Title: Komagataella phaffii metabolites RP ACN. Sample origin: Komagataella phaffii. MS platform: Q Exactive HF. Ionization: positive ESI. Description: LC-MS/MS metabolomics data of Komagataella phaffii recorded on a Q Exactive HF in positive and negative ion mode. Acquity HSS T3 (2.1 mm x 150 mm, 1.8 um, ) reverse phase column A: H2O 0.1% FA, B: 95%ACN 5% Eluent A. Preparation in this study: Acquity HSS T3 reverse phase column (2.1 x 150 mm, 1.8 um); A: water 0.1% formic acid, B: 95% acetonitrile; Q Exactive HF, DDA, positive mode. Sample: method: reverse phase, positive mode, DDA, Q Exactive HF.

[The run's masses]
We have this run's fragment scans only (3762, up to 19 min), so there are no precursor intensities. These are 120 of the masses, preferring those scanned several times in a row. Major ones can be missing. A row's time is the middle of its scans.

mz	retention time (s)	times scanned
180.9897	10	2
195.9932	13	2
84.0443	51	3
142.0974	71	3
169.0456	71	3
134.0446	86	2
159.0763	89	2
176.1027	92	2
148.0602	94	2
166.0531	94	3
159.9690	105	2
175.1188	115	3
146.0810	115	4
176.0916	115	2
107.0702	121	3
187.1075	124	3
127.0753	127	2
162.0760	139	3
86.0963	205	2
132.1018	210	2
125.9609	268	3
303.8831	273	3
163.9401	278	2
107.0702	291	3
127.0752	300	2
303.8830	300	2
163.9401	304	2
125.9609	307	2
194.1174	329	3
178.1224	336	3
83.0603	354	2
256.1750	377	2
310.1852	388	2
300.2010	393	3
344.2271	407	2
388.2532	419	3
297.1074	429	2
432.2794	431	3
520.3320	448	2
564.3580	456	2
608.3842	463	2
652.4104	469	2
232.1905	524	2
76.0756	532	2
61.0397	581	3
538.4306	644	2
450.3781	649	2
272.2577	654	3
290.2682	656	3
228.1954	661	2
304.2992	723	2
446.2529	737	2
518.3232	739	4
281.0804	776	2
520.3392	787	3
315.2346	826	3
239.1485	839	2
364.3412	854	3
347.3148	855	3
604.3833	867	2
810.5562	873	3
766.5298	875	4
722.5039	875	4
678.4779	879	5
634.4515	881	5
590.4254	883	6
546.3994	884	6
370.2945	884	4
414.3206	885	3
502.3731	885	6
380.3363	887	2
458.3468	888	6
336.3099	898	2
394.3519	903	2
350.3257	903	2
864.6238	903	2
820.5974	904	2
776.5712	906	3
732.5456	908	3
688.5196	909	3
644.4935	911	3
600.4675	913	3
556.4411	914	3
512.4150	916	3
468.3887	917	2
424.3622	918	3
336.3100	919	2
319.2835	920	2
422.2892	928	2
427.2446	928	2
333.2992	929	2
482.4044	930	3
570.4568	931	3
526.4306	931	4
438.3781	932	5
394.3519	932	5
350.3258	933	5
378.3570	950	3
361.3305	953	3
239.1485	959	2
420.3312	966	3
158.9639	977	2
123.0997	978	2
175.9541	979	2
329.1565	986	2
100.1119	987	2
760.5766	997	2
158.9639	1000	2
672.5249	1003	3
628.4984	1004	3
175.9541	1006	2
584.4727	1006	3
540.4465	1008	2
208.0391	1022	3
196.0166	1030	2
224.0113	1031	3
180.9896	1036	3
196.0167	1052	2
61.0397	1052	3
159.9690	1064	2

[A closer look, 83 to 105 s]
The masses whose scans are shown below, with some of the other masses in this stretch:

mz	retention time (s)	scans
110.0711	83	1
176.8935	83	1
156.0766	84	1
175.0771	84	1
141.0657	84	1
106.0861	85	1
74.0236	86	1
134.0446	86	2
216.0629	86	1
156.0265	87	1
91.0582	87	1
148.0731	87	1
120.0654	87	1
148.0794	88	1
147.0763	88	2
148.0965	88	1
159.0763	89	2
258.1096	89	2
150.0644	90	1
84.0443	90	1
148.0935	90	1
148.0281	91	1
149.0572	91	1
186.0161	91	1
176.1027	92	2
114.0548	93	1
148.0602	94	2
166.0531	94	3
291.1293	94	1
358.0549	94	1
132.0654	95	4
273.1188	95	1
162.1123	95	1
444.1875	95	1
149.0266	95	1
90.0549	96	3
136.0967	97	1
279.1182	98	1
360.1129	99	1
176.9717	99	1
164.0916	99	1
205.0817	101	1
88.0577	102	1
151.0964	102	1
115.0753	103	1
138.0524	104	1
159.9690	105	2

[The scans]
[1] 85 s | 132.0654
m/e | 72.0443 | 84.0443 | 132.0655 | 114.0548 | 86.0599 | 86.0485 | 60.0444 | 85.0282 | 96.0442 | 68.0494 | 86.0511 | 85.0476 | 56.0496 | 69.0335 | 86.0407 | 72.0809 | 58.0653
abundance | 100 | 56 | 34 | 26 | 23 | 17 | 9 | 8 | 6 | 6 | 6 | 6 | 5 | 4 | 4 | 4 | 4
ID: Level 3: related to the [M+H-H2O]+ ion of Glucosamine, NC1C(O)OC(CO)C(O)C1O, with -CH2O (-30.0106 Da). (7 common, 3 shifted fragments) Ion formula C5H10NO3+. The scaffold is a hypothesis.
Peak assignments: 132.0655 C5H10NO3+ (precursor); 114.0548 C5H8NO2+ (loss of H2O); 96.0442 C5H6NO+ (loss of 2 H2O); 86.0599 C4H8NO+ (loss of CH2O2); 85.0282 C4H5O2+ (loss of CH5NO); 84.0443 C4H6NO+ (loss of CH4O2); 72.0443 C3H6NO+ (loss of C2H4O2); 69.0335 C4H5O+ (loss of CH5NO2); 68.0494 C4H6N+ (loss of CH2O2 + H2O); 60.0444 C2H6NO+ (loss of C3H4O2); 58.0653 C3H8N+ (loss of C2H2O3); 56.0496 C3H6N+ (loss of C2H4O3)

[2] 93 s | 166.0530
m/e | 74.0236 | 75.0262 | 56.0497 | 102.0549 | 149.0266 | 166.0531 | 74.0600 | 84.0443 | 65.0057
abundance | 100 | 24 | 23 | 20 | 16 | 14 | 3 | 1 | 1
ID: Level 2: Methionine sulfoxide | C5H11NO3S | [M+H]+ | CS(=O)CCC(N)C(=O)O. Belongs to Carboxylic acids and derivatives.
Peak assignments: 166.0531 C5H12NO3S+ (precursor); 149.0266 C5H9O3S+ (loss of NH3); 102.0549 C4H8NO2+ from *CCC(N)C(=O)O; 84.0443 C4H6NO+; 74.0600 C3H8NO+ (loss of C2H4O2S); 74.0236 C2H4NO2+ (loss of C3H8OS); 56.0497 C3H6N+

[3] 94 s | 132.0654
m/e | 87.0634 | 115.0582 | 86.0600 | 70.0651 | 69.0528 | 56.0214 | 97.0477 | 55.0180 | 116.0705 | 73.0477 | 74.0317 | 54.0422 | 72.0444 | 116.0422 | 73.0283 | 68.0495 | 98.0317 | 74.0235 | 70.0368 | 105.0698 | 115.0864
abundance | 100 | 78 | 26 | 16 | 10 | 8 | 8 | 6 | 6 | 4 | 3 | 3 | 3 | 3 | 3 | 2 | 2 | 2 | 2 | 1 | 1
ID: C5H10NO3+; most likely C5H9NO3 as [M+H]+. No structure assigned. Much of the strong signal is not assigned to this ion.

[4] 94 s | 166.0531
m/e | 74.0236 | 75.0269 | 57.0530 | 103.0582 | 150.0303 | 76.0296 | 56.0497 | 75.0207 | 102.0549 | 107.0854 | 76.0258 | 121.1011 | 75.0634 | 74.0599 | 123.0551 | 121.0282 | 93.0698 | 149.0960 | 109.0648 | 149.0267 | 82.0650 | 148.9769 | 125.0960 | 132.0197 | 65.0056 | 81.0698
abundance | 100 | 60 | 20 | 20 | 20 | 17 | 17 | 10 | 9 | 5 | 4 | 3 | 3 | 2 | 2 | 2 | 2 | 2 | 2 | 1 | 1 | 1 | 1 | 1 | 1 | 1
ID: [M+H]+ of C5H11NO3S; best candidate, uncertain: Methionine sulfoxide, C[S+]([O-])CCC(N)C(=O)O. (p = 0.70). Class: Carboxylic acids and derivatives.
Peak assignments: 102.0549 C4H8NO2+ (loss of CH4OS); 75.0269 C3H7S+ (loss of C2H5NO3); 74.0236 C2H4NO2+ (loss of C3H8OS); 56.0497 C3H6N+
Candidates for C5H11NO3S [M+H]+, with the chance of each: Methionine sulfoxide, C[S+]([O-])CCC(N)C(=O)O 0.70; something else 0.30

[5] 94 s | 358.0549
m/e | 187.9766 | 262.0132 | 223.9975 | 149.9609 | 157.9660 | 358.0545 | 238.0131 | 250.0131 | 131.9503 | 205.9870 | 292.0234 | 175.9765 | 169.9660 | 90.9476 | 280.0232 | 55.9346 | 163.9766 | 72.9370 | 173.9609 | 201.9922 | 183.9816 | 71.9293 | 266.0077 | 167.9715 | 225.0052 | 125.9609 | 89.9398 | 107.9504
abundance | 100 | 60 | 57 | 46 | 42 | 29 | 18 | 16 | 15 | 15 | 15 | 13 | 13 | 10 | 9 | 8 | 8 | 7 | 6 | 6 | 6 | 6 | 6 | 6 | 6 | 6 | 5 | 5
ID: Reads as inorganic or metal-containing ion. (p = 0.80)

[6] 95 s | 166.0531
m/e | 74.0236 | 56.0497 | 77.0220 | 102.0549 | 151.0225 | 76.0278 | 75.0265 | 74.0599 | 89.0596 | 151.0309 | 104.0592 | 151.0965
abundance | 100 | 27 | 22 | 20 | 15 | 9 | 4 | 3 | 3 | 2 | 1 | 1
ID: Formula C5H11NO3S, ion [M+H]+. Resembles Methionine sulfoxide (CS(=O)CCC(N)C(=O)O) but not peak for peak; possibly an isomer. Compound class: Organic acids and derivatives > Carboxylic acids and derivatives.
Peak assignments: 102.0549 C4H8NO2+ (loss of CH4OS); 74.0599 C3H8NO+ (loss of C2H4O2S); 74.0236 C2H4NO2+ (loss of C3H8OS); 56.0497 C3H6N+

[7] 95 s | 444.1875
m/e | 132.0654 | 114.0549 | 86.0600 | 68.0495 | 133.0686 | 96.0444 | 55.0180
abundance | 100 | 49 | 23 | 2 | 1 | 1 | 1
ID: By mass alone: 132.0654 C5H10NO3+, 114.0549 C5H8NO2+, 86.0600 C4H8NO+. Formula: undetermined. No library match.

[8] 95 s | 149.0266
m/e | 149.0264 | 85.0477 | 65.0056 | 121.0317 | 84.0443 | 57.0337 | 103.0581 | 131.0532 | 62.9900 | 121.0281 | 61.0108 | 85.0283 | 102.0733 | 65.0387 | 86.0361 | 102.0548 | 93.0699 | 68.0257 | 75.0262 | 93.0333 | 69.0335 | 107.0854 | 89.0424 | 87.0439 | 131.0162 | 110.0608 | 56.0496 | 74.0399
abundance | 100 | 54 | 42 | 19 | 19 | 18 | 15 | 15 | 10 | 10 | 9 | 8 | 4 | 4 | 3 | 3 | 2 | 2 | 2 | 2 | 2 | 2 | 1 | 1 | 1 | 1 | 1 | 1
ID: Comes out with scan 2, and the two masses fit one molecule, C5H11NO3S, as [M+H]+ there and [M+H-NH3]+ here. The ion is then C5H9O3S+.

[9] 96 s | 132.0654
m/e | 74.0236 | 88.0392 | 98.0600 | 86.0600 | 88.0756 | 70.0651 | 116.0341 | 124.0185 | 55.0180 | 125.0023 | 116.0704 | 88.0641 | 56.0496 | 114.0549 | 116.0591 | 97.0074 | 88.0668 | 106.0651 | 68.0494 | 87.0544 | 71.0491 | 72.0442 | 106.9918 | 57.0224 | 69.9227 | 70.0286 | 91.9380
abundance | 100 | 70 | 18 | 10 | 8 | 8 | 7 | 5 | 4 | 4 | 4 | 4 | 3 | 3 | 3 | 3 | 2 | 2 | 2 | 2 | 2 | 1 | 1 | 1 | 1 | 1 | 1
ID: The ion is C5H10NO3+. (p = 1.00). Class: Carboxylic acids and derivatives.
Peak assignments: 116.0341 C4H6NO3+ (loss of CH4); 88.0756 C4H10NO+ (loss of CO2); 88.0392 C3H6NO2+ (loss of C2H4O); 86.0600 C4H8NO+ (loss of CH2O2); 74.0236 C2H4NO2+ (loss of C3H6O); 70.0651 C4H8N+ (loss of CH2O3); 55.0180 C3H3O+ (loss of C2H7NO2)

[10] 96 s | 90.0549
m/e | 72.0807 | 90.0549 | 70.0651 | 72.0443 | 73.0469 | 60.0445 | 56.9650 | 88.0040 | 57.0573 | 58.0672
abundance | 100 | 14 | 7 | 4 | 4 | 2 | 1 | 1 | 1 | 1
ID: The ion is C3H8NO2+.

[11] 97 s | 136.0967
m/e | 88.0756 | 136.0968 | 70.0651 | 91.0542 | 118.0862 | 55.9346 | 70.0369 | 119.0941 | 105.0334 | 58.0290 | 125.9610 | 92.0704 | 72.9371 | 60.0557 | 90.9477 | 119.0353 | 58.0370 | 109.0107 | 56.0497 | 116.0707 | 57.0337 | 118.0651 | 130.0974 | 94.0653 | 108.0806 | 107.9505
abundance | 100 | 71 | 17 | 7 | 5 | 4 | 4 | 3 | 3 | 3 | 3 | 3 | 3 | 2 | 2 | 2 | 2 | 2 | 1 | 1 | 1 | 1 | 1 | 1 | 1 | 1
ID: C5H14NO3+; most likely C5H13NO3 as [M+H]+. No structure assigned. (p = 0.74).
Peak assignments: 136.0968 C5H14NO3+ (precursor); 118.0862 C5H12NO2+ (loss of H2O); 88.0756 C4H10NO+ (loss of CH4O2); 70.0651 C4H8N+

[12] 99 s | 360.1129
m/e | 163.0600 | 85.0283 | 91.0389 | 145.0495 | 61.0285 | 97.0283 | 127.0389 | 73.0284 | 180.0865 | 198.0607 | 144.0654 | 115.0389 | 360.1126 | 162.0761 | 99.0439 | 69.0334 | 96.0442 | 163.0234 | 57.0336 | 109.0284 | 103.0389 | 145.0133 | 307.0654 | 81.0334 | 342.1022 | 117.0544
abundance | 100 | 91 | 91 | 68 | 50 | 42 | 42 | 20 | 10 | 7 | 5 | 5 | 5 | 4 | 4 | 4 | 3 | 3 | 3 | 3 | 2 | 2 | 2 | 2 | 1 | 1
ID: C11H22NO12+; most likely C11H18O12 as [M+NH4]+. No structure assigned. (p = 0.83).
Peak assignments: 360.1126 C11H22NO12+ (precursor); 198.0607 C5H12NO7+; 180.0865 C6H14NO5+; 163.0600 C6H11O5+; 162.0761 C6H12NO4+; 145.0495 C6H9O4+; 127.0389 C6H7O3+; 115.0389 C5H7O3+; 99.0439 C5H7O2+; 97.0283 C5H5O2+; 91.0389 C3H7O3+; 85.0283 C4H5O2+; 73.0284 C3H5O2+; 61.0285 C2H5O2+

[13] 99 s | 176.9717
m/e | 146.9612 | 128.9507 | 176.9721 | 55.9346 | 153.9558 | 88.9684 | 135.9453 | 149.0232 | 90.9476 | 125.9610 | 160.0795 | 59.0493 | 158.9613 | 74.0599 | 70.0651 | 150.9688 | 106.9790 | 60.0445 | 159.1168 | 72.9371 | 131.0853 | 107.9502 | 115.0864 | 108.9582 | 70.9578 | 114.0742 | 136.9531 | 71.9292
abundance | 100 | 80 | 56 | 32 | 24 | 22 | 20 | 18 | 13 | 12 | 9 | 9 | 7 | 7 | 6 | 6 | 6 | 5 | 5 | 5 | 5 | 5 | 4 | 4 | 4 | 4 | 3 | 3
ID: Reads as inorganic or metal-containing ion. (p = 0.80)

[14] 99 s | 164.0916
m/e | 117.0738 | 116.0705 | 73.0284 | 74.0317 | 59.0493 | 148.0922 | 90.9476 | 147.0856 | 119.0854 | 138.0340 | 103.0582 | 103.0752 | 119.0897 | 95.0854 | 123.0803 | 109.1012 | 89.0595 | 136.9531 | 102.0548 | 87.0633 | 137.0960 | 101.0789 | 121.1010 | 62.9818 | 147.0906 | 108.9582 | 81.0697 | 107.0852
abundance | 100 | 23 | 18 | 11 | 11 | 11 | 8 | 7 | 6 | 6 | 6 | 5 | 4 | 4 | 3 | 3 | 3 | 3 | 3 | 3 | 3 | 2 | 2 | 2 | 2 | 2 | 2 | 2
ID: C6H14NO4+; most likely C6H13NO4 as [M+H]+. No structure assigned. Much of the strong signal is not assigned to this ion.

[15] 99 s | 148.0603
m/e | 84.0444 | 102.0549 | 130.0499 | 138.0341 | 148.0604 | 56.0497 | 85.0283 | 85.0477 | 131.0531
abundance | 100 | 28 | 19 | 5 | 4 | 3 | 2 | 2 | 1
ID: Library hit: glutamic acid; C5H9NO4; [M+H]+; NC(CCC(=O)O)C(=O)O. Stereochemistry is not determined. (Organic acids and derivatives / Carboxylic acids and derivatives).
Peak assignments: 148.0604 C5H10NO4+ (precursor); 130.0499 C5H8NO3+ (loss of H2O); 102.0549 C4H8NO2+ (loss of CH2O2); 85.0283 C4H5O2+ (loss of CH5NO2); 84.0444 C4H6NO+ (loss of CH2O2 + H2O); 56.0497 C3H6N+ (loss of C2H4O4)

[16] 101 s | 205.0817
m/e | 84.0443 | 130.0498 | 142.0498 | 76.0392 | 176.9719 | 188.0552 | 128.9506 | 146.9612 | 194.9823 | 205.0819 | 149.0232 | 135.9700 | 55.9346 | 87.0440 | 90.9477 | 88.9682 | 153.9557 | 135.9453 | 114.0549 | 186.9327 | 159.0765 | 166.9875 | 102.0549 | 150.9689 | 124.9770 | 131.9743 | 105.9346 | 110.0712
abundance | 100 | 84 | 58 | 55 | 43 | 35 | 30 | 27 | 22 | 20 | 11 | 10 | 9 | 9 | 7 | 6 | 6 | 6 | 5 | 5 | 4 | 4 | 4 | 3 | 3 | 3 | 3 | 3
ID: [M+H]+ of C7H12N2O5, probably Glutamylglycine, NC(CCC(=O)NCC(=O)O)C(=O)O. (p = 0.70). Class: Carboxylic acids and derivatives.
Peak assignments: 205.0819 C7H13N2O5+ (precursor); 188.0552 C7H10NO5+ (loss of NH3); 159.0765 C6H11N2O3+ (loss of CH2O2); 142.0498 C6H8NO3+ (loss of CH5NO2); 130.0498 C5H8NO3+ (loss of C2H5NO2); 114.0549 C5H8NO2+ (loss of C2H5NO3); 102.0549 C4H8NO2+ from *CCC(N)C(=O)O; 87.0440 C4H7O2+; 84.0443 C4H6NO+; 76.0392 C2H6NO2+
Candidates for C7H12N2O5 [M+H]+, with the chance of each: Glutamylglycine, NC(CCC(=O)NCC(=O)O)C(=O)O 0.70; something else 0.30

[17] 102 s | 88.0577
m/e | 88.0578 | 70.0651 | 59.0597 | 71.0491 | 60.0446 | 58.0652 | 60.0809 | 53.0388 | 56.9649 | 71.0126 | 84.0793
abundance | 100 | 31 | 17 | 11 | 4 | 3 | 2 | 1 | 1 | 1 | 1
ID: Formula: undetermined. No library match.

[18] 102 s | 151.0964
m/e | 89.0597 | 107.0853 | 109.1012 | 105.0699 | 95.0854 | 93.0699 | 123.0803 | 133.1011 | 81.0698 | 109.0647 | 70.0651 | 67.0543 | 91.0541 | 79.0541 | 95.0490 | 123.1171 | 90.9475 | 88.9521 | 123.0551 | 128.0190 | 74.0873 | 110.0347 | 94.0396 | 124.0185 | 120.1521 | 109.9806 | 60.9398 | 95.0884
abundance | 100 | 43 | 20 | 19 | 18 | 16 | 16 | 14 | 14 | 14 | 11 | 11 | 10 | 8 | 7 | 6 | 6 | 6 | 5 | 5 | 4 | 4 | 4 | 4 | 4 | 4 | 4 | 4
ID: By mass alone: 89.0597 C4H9O2+, 70.0651 C4H8N+. Formula: undetermined. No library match.

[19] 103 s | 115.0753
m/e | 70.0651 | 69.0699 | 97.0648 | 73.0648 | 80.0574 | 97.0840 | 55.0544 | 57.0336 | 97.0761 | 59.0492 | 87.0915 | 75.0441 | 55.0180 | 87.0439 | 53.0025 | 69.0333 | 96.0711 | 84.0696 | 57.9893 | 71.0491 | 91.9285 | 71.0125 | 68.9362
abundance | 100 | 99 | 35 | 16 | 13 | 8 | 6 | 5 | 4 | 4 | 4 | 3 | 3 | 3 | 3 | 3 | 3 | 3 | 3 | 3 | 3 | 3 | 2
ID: Precursor loses H2O to 97.0648, C2H2O to 73.0648, CH2O2 to 69.0699. By mass alone: 97.0648 C6H9O+, 73.0648 C4H9O+, 70.0651 C4H8N+, 69.0699 C5H9+, 55.0544 C4H7+. Formula: undetermined. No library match.

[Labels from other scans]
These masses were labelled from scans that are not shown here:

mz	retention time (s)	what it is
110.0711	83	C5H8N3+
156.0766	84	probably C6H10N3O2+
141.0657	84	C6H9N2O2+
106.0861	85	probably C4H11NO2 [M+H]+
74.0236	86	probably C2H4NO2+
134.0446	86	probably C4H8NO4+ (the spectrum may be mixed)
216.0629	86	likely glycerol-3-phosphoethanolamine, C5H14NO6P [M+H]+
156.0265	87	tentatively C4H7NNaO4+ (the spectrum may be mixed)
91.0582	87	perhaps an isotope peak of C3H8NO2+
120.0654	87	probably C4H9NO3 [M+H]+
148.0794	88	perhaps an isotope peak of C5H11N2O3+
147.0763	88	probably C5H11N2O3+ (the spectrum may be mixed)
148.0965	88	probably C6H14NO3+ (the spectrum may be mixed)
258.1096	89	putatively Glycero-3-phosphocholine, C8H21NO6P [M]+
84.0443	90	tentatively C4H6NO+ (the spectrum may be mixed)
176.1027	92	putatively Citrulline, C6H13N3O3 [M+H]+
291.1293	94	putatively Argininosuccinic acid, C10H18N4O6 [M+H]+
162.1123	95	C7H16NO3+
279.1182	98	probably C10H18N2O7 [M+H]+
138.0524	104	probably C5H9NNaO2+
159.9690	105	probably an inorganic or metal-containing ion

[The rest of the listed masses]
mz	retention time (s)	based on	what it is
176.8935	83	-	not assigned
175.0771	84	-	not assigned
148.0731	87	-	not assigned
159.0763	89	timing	probably [M+H-NH3]+ of the molecule that gives 176.1027 (putatively Citrulline)
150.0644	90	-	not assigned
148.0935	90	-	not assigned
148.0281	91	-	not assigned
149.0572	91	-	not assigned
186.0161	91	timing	probably [M+K]+ of the molecule that gives 148.0602 (putatively glutamic acid)
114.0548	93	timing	probably [M+H-H2O]+ of the molecule that gives 132.0654 (C5H9NO3)
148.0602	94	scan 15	putatively glutamic acid, C5H9NO4 [M+H]+
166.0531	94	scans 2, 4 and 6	putatively Methionine sulfoxide, C5H11NO3S [M+H]+
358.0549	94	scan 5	probably an inorganic or metal-containing ion
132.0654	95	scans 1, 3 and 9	probably C5H9NO3 [M+H]+ (the spectrum may be mixed)
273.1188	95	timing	probably [M+H-H2O]+ of the molecule that gives 291.1293 (putatively Argininosuccinic acid)
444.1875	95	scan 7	not assigned
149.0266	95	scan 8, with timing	probably [M+H-NH3]+ of the molecule that gives 166.0531 (putatively Methionine sulfoxide)
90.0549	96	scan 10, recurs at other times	probably C3H8NO2+ (perhaps background, or a peak's tail)
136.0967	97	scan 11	probably C5H13NO3 [M+H]+
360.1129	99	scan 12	probably C11H18O12 [M+NH4]+
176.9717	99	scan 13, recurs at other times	probably an inorganic or metal-containing ion (perhaps background, or a peak's tail)
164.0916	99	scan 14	probably C6H13NO4 [M+H]+ (the spectrum may be mixed)
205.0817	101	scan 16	likely Glutamylglycine, C7H12N2O5 [M+H]+
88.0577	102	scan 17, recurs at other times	not assigned (perhaps background, or a peak's tail)
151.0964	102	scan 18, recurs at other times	not assigned (perhaps background, or a peak's tail)
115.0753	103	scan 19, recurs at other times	not assigned (perhaps background, or a peak's tail)

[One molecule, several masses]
- At 92 s, 2 masses probably come from one molecule, putatively Citrulline (C6H13N3O3): 176.1027 [M+H]+ and 159.0763 [M+H-NH3]+.
- At 94 s, 2 masses probably come from one molecule, putatively glutamic acid (C5H9NO4): 148.0602 [M+H]+ and 186.0161 [M+K]+.
- At 94 s, 2 masses probably come from one molecule, putatively Methionine sulfoxide (C5H11NO3S): 166.0531 [M+H]+ and 149.0266 [M+H-NH3]+.
- At 94 s, 2 masses probably come from one molecule, putatively Argininosuccinic acid (C10H18N4O6): 291.1293 [M+H]+ and 273.1188 [M+H-H2O]+.
- At 95 s, 2 masses probably come from one molecule, C5H9NO3: 132.0654 [M+H]+ and 114.0548 [M+H-H2O]+.